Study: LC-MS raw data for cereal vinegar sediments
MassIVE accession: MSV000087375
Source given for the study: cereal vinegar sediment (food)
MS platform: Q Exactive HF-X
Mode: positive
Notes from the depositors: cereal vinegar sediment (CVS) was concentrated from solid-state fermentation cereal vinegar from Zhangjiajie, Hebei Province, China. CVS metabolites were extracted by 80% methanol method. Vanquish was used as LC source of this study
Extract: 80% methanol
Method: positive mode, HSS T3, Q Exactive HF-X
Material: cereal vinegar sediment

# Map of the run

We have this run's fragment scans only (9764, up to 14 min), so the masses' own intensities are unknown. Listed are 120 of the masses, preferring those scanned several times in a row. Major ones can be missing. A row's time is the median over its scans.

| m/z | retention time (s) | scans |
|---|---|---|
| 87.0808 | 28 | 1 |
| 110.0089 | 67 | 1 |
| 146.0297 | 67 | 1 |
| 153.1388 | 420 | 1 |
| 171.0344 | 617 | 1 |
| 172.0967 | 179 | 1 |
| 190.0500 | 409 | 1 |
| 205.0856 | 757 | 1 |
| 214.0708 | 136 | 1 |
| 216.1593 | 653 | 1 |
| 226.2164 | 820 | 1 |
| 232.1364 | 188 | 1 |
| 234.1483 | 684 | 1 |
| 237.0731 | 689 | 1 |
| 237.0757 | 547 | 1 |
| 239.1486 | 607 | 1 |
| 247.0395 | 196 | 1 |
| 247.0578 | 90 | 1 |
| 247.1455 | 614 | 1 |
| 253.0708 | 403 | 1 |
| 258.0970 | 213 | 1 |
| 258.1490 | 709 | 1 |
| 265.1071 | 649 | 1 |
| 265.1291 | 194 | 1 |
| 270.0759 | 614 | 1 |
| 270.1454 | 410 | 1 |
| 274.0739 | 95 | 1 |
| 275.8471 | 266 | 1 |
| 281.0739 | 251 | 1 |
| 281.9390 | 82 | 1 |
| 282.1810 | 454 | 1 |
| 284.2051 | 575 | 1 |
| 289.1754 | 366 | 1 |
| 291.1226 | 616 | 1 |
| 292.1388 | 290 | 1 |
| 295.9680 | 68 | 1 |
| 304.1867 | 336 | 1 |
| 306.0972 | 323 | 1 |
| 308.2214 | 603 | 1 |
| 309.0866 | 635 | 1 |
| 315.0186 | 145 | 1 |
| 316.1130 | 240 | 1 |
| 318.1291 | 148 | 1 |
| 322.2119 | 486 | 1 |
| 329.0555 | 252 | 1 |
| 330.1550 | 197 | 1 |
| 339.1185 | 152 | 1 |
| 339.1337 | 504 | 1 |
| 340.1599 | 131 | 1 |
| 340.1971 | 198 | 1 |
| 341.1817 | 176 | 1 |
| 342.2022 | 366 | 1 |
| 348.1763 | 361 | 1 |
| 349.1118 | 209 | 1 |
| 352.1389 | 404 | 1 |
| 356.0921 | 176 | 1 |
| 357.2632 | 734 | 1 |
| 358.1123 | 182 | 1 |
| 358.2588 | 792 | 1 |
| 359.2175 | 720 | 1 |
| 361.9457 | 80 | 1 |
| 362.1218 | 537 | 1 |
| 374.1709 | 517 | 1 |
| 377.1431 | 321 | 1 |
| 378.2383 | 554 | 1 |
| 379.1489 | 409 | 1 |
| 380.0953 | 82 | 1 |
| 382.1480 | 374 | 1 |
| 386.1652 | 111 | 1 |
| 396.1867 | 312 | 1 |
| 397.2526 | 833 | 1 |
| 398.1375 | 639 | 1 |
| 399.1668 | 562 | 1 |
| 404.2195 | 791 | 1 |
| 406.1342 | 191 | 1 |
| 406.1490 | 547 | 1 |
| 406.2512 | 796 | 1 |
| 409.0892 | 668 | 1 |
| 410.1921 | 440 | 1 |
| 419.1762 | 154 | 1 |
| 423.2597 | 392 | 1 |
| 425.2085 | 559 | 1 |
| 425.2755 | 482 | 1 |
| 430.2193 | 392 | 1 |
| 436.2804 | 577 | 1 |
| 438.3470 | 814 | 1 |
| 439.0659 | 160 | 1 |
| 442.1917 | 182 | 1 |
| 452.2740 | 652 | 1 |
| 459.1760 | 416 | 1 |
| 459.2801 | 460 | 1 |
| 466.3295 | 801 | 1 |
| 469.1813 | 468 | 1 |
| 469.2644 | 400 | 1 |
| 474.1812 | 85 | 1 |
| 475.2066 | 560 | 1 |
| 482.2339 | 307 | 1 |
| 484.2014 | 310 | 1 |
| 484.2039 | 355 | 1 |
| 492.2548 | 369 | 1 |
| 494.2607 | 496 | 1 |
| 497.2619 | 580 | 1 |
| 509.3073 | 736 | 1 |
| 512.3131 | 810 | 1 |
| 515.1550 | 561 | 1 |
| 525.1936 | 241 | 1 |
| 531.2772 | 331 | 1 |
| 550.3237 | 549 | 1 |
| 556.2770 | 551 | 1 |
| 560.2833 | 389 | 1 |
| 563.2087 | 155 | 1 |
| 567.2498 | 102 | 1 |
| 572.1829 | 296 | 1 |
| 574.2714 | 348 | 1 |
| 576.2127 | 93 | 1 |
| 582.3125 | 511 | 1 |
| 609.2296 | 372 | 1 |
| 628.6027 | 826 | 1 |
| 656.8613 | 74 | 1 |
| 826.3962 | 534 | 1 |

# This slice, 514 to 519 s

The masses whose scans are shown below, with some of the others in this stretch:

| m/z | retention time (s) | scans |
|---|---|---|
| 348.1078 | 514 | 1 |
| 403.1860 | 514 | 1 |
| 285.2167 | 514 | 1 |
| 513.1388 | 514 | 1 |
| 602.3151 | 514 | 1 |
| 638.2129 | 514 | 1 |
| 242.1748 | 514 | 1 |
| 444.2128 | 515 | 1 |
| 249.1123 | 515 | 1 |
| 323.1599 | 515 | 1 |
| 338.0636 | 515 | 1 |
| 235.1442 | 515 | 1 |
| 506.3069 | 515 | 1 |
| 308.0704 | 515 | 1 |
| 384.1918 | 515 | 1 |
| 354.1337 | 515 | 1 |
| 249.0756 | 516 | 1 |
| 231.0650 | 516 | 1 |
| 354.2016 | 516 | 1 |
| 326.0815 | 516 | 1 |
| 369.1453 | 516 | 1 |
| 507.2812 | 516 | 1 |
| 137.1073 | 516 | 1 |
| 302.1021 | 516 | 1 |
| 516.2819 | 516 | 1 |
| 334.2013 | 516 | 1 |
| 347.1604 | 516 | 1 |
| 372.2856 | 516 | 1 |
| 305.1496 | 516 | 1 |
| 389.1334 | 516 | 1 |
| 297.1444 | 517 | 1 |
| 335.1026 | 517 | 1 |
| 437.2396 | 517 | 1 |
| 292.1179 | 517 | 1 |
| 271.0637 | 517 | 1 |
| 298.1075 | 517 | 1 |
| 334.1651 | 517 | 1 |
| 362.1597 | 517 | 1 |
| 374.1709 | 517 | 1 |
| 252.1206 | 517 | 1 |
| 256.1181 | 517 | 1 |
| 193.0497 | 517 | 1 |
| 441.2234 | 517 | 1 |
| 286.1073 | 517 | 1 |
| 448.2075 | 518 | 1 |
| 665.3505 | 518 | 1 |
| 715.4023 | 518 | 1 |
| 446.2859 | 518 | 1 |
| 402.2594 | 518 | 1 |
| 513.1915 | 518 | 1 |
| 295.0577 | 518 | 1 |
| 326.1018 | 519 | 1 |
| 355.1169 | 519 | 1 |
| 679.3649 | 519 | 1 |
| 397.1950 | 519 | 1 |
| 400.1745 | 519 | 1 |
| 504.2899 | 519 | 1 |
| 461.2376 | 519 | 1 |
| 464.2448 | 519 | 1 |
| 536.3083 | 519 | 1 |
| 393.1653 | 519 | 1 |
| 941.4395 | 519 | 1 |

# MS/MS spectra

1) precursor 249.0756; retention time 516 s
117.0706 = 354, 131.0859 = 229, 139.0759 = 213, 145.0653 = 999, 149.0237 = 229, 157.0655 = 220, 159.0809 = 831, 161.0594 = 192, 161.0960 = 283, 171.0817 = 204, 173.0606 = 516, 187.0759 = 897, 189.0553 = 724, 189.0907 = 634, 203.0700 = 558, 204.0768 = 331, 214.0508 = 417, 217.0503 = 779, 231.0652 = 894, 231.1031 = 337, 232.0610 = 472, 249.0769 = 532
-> Mass differences fit H2O to 231.0652, CH4O to 217.0503, C2H4O2 to 189.0553. Small ions: 131.0859 C10H11+, 117.0706 C9H9+. No confident formula. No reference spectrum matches.

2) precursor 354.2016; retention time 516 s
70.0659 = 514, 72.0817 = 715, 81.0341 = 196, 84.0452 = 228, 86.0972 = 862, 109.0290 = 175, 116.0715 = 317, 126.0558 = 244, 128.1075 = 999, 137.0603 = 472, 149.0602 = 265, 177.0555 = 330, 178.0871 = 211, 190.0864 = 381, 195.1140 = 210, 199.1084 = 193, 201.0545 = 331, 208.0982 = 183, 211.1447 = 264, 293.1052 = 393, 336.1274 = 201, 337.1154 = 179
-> Small ions: 128.1075 C7H14NO+, 126.0558 C6H8NO2+, 116.0715 C5H10NO2+, 109.0290 C6H5O2+, 86.0972 C5H12N+, 84.0452 C4H6NO+, 81.0341 C5H5O+, 72.0817 C4H10N+, 70.0659 C4H8N+. Ranked ion formulas (unconfirmed): C17H28N3O5+ 0.29. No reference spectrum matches.

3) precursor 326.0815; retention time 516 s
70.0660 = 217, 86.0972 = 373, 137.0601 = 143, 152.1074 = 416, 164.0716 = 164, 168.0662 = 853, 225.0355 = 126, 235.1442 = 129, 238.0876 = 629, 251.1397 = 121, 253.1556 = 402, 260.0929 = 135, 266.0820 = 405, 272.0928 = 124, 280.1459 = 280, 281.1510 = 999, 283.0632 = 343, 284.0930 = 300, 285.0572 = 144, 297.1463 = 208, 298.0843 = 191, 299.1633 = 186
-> Small ions: 168.0662 C8H10NO3+, 152.1074 C9H14NO+, 86.0972 C5H12N+, 70.0660 C4H8N+. No confident formula. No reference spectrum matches.

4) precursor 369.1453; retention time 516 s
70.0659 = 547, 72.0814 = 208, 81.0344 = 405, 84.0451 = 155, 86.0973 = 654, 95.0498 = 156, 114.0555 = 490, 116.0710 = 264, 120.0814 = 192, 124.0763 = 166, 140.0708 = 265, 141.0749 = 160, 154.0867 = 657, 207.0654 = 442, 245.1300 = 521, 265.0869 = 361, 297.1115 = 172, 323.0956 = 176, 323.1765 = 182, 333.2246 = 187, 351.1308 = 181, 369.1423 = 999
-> Ranked ion formulas (unconfirmed): C20H21N2O5+ 0.56. The first would be C20H20N2O5 as [M+H]+. Under C20H21N2O5+: assigned ions: 265.0869 C17H13O3+, 245.1300 C14H17N2O2+, 207.0654 C11H11O4+, 154.0867 C8H12NO2+, 140.0708 C7H10NO2+, 124.0763 C7H10NO+, 120.0814 C8H10N+, 116.0710 C5H10NO2+, 114.0555 C5H8NO2+, 95.0498 C6H7O+, 86.0973 C5H12N+, 84.0451 C4H6NO+, 81.0344 C5H5O+, 72.0814 C4H10N+, 70.0659 C4H8N+. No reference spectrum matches.

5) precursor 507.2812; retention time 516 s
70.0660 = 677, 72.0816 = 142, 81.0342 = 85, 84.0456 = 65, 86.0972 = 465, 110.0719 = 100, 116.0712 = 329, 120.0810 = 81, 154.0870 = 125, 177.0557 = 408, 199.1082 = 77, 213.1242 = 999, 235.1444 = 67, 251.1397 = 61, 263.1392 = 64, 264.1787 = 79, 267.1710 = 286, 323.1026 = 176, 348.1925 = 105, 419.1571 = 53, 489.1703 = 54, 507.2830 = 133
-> Tentative composition C25H39N4O7+. The call may need more than this one scan. Confidence 0.57.
Peak formulas, by exact mass: m/z 70.0660 C4H8N+ | m/z 72.0816 C4H10N+ | m/z 81.0342 C5H5O+ | m/z 84.0456 C4H6NO+ | m/z 86.0972 C5H12N+ | m/z 110.0719 C5H8N3+ | m/z 116.0712 C5H10NO2+ | m/z 120.0810 C8H10N+ | m/z 154.0870 C8H12NO2+ | m/z 177.0557 C10H9O3+ | m/z 199.1082 C9H15N2O3+ | m/z 213.1242 C10H17N2O3+ | m/z 235.1444 C13H19N2O2+ | m/z 251.1397 C13H19N2O3+ | m/z 267.1710 C14H23N2O3+ | m/z 323.1026 C15H17NO7+• | m/z 348.1925 C18H26N3O4+ (C7H13NO3 lost) | m/z 507.2830 precursor

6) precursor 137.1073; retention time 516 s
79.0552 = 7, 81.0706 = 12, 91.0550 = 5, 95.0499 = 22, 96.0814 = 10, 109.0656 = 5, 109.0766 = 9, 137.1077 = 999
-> Ion formula C8H13N2+; adduct and structure open. Confidence 0.98.
Peak formulas, by exact mass: m/z 79.0552 C6H7+ (C2H6N2 lost) | m/z 81.0706 C6H9+ (C2H4N2 lost) | m/z 91.0550 C7H7+ (CH6N2 lost) | m/z 96.0814 C6H10N+ (C2H3N lost) | m/z 109.0766 C6H9N2+ (C2H4 lost) | m/z 137.1077 precursor

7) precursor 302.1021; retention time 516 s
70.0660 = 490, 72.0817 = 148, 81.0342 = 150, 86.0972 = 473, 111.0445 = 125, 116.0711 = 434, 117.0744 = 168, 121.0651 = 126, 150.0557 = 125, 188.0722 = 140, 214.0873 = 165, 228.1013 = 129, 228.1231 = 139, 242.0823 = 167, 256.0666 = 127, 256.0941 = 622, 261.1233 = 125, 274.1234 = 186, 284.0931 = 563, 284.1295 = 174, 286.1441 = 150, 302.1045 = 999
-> C16H16NO5+; most likely C16H15NO5 as [M+H]+. No structure assigned. Confidence 0.89.
Peak formulas, by exact mass: m/z 70.0660 C4H8N+ | m/z 72.0817 C4H10N+ | m/z 81.0342 C5H5O+ | m/z 111.0445 C6H7O2+ (C10H9NO3 lost) | m/z 116.0711 C5H10NO2+ (C11H6O3 lost) | m/z 121.0651 C8H9O+ (C8H7NO4 lost) | m/z 150.0557 C8H8NO2+ (C8H8O3 lost) | m/z 188.0722 C11H10NO2+ (C5H6O3 lost) | m/z 214.0873 C13H12NO2+ (C3H4O3 lost) | m/z 242.0823 C14H12NO3+ (C2H4O2 lost) | m/z 284.0931 C16H14NO4+ (H2O lost) | m/z 302.1045 precursor

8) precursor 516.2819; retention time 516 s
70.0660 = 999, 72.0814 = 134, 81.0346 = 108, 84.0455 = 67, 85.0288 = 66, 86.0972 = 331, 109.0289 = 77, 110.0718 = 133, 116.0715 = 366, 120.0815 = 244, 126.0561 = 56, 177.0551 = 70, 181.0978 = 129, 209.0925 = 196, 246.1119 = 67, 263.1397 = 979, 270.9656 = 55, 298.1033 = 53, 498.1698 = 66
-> Small ions: 126.0561 C6H8NO2+, 120.0815 C8H10N+, 116.0715 C5H10NO2+, 110.0718 C5H8N3+, 109.0289 C6H5O2+, 86.0972 C5H12N+, 85.0288 C4H5O2+, 72.0814 C4H10N+, 70.0660 C4H8N+. No confident formula. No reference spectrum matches.

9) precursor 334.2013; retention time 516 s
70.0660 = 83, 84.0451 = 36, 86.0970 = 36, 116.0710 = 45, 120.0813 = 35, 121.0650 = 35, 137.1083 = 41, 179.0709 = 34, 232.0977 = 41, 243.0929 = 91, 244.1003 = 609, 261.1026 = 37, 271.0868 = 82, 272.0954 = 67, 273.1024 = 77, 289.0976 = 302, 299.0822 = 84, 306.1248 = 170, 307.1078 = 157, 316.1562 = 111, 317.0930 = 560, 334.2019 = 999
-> Likely calcium adduct ion: CaC13H32N3O4+. Confidence 0.57.

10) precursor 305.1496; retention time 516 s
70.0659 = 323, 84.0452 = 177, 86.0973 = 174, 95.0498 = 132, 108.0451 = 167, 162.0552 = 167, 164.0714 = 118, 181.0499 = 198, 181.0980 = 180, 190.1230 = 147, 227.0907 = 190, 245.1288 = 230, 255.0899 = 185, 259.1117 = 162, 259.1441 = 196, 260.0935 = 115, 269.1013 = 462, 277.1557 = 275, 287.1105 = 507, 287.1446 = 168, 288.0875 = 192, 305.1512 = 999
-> Tentative composition C16H21N2O4+. Confidence 0.72.
Peak formulas, by exact mass: m/z 70.0659 C4H8N+ | m/z 84.0452 C4H6NO+ | m/z 86.0973 C5H12N+ | m/z 95.0498 C6H7O+ | m/z 108.0451 C6H6NO+ (C10H15NO3 lost) | m/z 162.0552 C9H8NO2+ (C7H13NO2 lost) | m/z 164.0714 C9H10NO2+ (C7H11NO2 lost) | m/z 181.0499 C9H9O4+ (C7H12N2 lost) | m/z 181.0980 C9H13N2O2+ (C7H8O2 lost) | m/z 190.1230 C12H16NO+ (C4H5NO3 lost) | m/z 245.1288 C14H17N2O2+ (C2H4O2 lost) | m/z 255.0899 C15H13NO3+• | m/z 260.0935 C14H14NO4+ (C2H7N lost) | m/z 277.1557 C15H21N2O3+ (CO lost) | m/z 305.1512 precursor

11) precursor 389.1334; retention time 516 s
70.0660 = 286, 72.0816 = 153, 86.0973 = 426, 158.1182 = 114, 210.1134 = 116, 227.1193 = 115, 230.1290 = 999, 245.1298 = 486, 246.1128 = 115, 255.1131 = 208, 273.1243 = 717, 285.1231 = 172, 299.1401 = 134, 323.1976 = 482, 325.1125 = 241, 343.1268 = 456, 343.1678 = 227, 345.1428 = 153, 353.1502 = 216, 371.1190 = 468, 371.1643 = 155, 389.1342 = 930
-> Small ions: 158.1182 C8H16NO2+, 86.0973 C5H12N+, 72.0816 C4H10N+, 70.0660 C4H8N+. No confident formula. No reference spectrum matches.

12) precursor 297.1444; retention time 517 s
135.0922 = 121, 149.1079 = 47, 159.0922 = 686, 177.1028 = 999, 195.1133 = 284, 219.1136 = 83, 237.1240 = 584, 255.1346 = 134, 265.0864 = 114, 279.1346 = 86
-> Ion formula C14H21N2O5+; adduct and structure open. Confidence 1.00.
Peak formulas, by exact mass: m/z 135.0922 C8H11N2+ (C6H10O5 lost) | m/z 149.1079 C9H13N2+ (C5H8O5 lost) | m/z 159.0922 C10H11N2+ (C4H10O5 lost) | m/z 177.1028 C10H13N2O+ (C4H8O4 lost) | m/z 195.1133 C10H15N2O2+ (C4H6O3 lost) | m/z 219.1136 C12H15N2O2+ (C2H6O3 lost) | m/z 237.1240 C12H17N2O3+ (C2H4O2 lost) | m/z 255.1346 C12H19N2O4+ (C2H2O lost) | m/z 279.1346 C14H19N2O4+ (H2O lost)

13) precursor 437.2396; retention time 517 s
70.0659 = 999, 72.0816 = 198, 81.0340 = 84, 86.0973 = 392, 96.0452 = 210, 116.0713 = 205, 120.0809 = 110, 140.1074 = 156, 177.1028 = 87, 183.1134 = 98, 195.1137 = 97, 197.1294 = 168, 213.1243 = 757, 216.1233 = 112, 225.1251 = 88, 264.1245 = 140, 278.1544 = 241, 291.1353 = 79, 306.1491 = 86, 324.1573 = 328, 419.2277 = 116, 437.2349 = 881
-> Small ions: 140.1074 C8H14NO+, 120.0809 C8H10N+, 116.0713 C5H10NO2+, 96.0452 C5H6NO+, 86.0973 C5H12N+, 81.0340 C5H5O+, 72.0816 C4H10N+, 70.0659 C4H8N+. Ranked ion formulas (unconfirmed): C21H33N4O6+ 0.37. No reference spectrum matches.

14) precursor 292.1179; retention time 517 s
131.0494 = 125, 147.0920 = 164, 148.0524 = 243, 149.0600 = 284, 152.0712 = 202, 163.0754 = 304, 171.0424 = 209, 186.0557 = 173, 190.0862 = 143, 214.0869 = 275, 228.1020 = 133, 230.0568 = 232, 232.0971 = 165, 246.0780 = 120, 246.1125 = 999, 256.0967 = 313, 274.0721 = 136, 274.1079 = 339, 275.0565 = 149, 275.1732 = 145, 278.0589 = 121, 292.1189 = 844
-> Ion formula C15H18NO5+; adduct and structure open. Confidence 1.00.
Peak formulas, by exact mass: m/z 131.0494 C9H7O+ (C6H11NO4 lost) | m/z 148.0524 C9H8O2+• | m/z 149.0600 C9H9O2+ (C6H9NO3 lost) | m/z 152.0712 C8H10NO2+ (C7H8O3 lost) | m/z 163.0754 C10H11O2+ (C5H7NO3 lost) | m/z 186.0557 C11H8NO2+ (C4H10O3 lost) | m/z 190.0862 C11H12NO2+ (C4H6O3 lost) | m/z 214.0869 C13H12NO2+ (C2H6O3 lost) | m/z 228.1020 C14H14NO2+ (CH2O2 + H2O lost) | m/z 232.0971 C13H14NO3+ (C2H4O2 lost) | m/z 246.0780 C13H12NO4+ (C2H6O lost) | m/z 274.1079 C15H16NO4+ (H2O lost) | m/z 292.1189 precursor

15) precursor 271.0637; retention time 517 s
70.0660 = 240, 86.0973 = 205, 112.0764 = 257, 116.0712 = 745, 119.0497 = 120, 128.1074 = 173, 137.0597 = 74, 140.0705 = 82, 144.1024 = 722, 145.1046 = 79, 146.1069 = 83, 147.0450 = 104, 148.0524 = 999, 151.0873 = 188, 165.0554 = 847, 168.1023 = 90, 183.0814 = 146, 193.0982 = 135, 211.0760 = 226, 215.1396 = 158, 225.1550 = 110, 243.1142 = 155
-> Small ions: 70.0660 C4H8N+. No confident formula. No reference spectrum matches.

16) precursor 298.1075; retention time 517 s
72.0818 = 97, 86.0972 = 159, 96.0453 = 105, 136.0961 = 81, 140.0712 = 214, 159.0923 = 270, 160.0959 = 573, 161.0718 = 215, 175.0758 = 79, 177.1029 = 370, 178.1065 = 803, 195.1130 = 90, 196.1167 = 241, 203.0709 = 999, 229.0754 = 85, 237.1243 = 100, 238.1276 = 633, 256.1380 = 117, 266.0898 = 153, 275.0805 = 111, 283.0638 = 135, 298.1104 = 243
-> Tentative composition C17H16NO4+. Some main peaks are unassigned, so the spectrum may be mixed.

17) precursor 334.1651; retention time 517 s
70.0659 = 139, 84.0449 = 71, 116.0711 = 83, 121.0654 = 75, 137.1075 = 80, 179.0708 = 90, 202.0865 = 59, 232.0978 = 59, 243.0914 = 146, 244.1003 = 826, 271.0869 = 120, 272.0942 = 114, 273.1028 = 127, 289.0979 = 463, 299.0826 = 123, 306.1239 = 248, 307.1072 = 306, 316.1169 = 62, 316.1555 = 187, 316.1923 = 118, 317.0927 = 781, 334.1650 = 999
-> Likely metal adduct ion. Confidence 0.53.

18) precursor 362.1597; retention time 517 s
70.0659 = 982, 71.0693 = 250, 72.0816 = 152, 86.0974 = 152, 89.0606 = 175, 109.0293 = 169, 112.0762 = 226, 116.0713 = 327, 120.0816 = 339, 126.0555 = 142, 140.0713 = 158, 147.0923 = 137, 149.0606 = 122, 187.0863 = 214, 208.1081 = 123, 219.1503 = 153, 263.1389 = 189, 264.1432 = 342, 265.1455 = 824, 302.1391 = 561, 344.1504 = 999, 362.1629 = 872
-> C19H24NO6+; most likely C19H23NO6 as [M+H]+. No structure assigned. Confidence 0.77.
Peak formulas, by exact mass: m/z 70.0659 C4H8N+ | m/z 72.0816 C4H10N+ | m/z 86.0974 C5H12N+ | m/z 89.0606 C4H9O2+ | m/z 109.0293 C6H5O2+ | m/z 112.0762 C6H10NO+ | m/z 116.0713 C5H10NO2+ | m/z 120.0816 C8H10N+ | m/z 126.0555 C6H8NO2+ | m/z 140.0713 C7H10NO2+ | m/z 149.0606 C9H9O2+ | m/z 265.1455 C15H21O4+ (C4H3NO2 lost) | m/z 302.1391 C17H20NO4+ (C2H4O2 lost) | m/z 344.1504 C19H22NO5+ (H2O lost) | m/z 362.1629 precursor

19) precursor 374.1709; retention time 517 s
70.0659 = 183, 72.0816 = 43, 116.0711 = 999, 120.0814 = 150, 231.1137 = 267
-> [M+H]+ of C19H23N3O5; a weak lead is O=C1CCC(C(=O)NC(Cc2ccccc2)C(=O)N2CCCC2C(=O)O)N1 or something close to it. Confidence 0.62.
Peak formulas, by exact mass: m/z 70.0659 C4H8N+ | m/z 72.0816 C4H10N+ | m/z 116.0711 C5H10NO2+ | m/z 120.0814 C8H10N+ | m/z 231.1137 C13H15N2O2+ (C6H9NO3 lost)

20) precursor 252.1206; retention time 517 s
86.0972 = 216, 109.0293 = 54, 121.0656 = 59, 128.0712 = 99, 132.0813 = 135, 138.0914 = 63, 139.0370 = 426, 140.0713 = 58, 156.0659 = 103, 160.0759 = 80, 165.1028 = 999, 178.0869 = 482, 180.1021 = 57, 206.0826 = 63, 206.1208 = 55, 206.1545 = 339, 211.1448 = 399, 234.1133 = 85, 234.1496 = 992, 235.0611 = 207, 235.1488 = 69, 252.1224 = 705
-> Small ions: 156.0659 C7H10NO3+, 140.0713 C7H10NO2+, 128.0712 C6H10NO2+, 86.0972 C5H12N+. No confident formula. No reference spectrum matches.

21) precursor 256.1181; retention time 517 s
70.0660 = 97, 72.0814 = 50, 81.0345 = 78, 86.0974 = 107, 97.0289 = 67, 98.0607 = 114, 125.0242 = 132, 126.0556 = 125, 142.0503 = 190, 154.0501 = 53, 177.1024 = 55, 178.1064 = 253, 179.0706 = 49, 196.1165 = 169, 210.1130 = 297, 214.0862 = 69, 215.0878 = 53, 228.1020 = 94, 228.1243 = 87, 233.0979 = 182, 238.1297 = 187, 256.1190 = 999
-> C12H18NO5+; most likely C12H17NO5 as [M+H]+. No structure assigned. Confidence 0.96.
Peak formulas, by exact mass: m/z 70.0660 C4H8N+ (C8H10O5 lost) | m/z 72.0814 C4H10N+ (C8H8O5 lost) | m/z 81.0345 C5H5O+ (C7H13NO4 lost) | m/z 86.0974 C5H12N+ (C7H6O5 lost) | m/z 97.0289 C5H5O2+ (C7H13NO3 lost) | m/z 98.0607 C5H8NO+ (C7H10O4 lost) | m/z 125.0242 C6H5O3+ (C6H13NO2 lost) | m/z 126.0556 C6H8NO2+ (C6H10O3 lost) | m/z 142.0503 C6H8NO3+ (C6H10O2 lost) | m/z 154.0501 C7H8NO3+ (C5H10O2 lost) | m/z 179.0706 C10H11O3+ (C2H7NO2 lost) | m/z 210.1130 C11H16NO3+ (CH2O2 lost) | m/z 228.1243 C11H18NO4+ (CO lost) | m/z 256.1190 precursor

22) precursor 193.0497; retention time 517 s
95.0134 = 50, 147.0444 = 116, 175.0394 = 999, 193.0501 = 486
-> C10H9O4+; most likely C10H8O4 as [M+H]+. No structure assigned. Confidence 0.96.
Peak formulas, by exact mass: m/z 95.0134 C5H3O2+ (C5H6O2 lost) | m/z 147.0444 C9H7O2+ (CH2O2 lost) | m/z 175.0394 C10H7O3+ (H2O lost) | m/z 193.0501 precursor
Candidates for C10H8O4 [M+H]+, with the chance of each: 21% furan-2-yl-[5-(hydroxymethyl)furan-2-yl]methanone, O=C(c1ccco1)c1ccc(CO)o1 | 7% Furoin, O=C(c1ccco1)C(O)c1ccco1 | 72% other

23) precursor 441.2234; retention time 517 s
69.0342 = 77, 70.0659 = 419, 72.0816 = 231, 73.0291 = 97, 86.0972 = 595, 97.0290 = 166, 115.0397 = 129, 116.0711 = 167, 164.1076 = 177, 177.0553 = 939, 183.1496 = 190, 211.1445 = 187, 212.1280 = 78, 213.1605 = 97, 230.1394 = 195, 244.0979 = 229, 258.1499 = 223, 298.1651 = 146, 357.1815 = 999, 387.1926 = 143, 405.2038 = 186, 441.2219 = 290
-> Mass differences fit 2 H2O to 405.2038. Small ions: 164.1076 C10H14NO+, 116.0711 C5H10NO2+, 115.0397 C5H7O3+, 97.0290 C5H5O2+, 86.0972 C5H12N+, 73.0291 C3H5O2+, 72.0816 C4H10N+, 70.0659 C4H8N+, 69.0342 C4H5O+. No confident formula. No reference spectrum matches.

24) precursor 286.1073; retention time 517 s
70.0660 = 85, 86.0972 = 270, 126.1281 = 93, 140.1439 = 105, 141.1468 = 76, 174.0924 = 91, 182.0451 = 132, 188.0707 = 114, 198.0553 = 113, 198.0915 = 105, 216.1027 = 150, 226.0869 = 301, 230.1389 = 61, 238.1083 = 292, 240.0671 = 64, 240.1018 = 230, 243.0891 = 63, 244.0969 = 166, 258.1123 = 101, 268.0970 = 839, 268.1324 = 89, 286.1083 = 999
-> C16H16NO4+; most likely C16H15NO4 as [M+H]+. No structure assigned.

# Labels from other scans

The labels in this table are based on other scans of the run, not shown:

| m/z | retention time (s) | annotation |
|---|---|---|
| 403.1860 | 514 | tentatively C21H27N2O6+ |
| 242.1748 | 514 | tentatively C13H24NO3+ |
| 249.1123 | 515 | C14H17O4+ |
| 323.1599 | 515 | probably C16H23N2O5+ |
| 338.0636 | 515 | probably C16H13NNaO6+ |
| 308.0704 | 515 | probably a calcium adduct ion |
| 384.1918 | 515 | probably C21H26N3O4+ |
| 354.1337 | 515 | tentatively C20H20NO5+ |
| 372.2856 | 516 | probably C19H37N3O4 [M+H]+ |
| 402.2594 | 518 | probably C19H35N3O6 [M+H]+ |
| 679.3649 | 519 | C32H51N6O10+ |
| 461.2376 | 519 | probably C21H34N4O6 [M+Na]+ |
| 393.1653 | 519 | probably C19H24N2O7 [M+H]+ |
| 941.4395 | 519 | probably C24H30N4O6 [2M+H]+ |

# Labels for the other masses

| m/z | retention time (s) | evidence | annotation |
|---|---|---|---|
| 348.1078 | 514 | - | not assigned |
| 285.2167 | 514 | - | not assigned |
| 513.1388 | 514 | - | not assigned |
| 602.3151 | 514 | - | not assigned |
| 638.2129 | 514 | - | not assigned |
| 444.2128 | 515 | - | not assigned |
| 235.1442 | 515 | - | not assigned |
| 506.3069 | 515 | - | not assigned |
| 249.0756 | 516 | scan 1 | not assigned |
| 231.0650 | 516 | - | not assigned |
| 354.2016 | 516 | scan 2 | not assigned |
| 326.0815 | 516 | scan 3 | not assigned |
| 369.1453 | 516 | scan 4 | not assigned |
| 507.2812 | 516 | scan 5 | tentatively C25H39N4O7+ |
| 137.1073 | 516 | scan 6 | C8H13N2+ |
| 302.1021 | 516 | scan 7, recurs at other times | probably C16H15NO5 [M+H]+ (perhaps background, or a peak's tail) |
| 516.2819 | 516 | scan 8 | not assigned |
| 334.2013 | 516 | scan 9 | probably a calcium adduct ion |
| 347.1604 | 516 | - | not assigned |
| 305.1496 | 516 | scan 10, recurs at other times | tentatively C16H21N2O4+ (perhaps background, or a peak's tail) |
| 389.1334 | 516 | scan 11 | not assigned |
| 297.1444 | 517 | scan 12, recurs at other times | C14H21N2O5+ (perhaps background, or a peak's tail) |
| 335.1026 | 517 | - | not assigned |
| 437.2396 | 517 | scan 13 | not assigned |
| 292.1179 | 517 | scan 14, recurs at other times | C15H18NO5+ (perhaps background, or a peak's tail) |
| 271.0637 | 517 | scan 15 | not assigned |
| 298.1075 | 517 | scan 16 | tentatively C17H16NO4+ (the spectrum may be mixed) |
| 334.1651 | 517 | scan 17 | probably a metal adduct ion |
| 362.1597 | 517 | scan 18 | probably C19H23NO6 [M+H]+ |
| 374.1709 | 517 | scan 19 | tentatively O=C1CCC(C(=O)NC(Cc2ccccc2)C(=O)N2CCCC2C(=O)O)N1 or an isomer, C19H23N3O5 [M+H]+ |
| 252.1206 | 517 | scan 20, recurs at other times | not assigned (perhaps background, or a peak's tail) |
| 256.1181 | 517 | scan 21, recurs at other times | probably C12H17NO5 [M+H]+ (perhaps background, or a peak's tail) |
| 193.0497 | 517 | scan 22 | probably C10H8O4 [M+H]+ |
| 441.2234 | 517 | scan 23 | not assigned |
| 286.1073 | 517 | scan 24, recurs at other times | probably C16H15NO4 [M+H]+ (perhaps background, or a peak's tail) |
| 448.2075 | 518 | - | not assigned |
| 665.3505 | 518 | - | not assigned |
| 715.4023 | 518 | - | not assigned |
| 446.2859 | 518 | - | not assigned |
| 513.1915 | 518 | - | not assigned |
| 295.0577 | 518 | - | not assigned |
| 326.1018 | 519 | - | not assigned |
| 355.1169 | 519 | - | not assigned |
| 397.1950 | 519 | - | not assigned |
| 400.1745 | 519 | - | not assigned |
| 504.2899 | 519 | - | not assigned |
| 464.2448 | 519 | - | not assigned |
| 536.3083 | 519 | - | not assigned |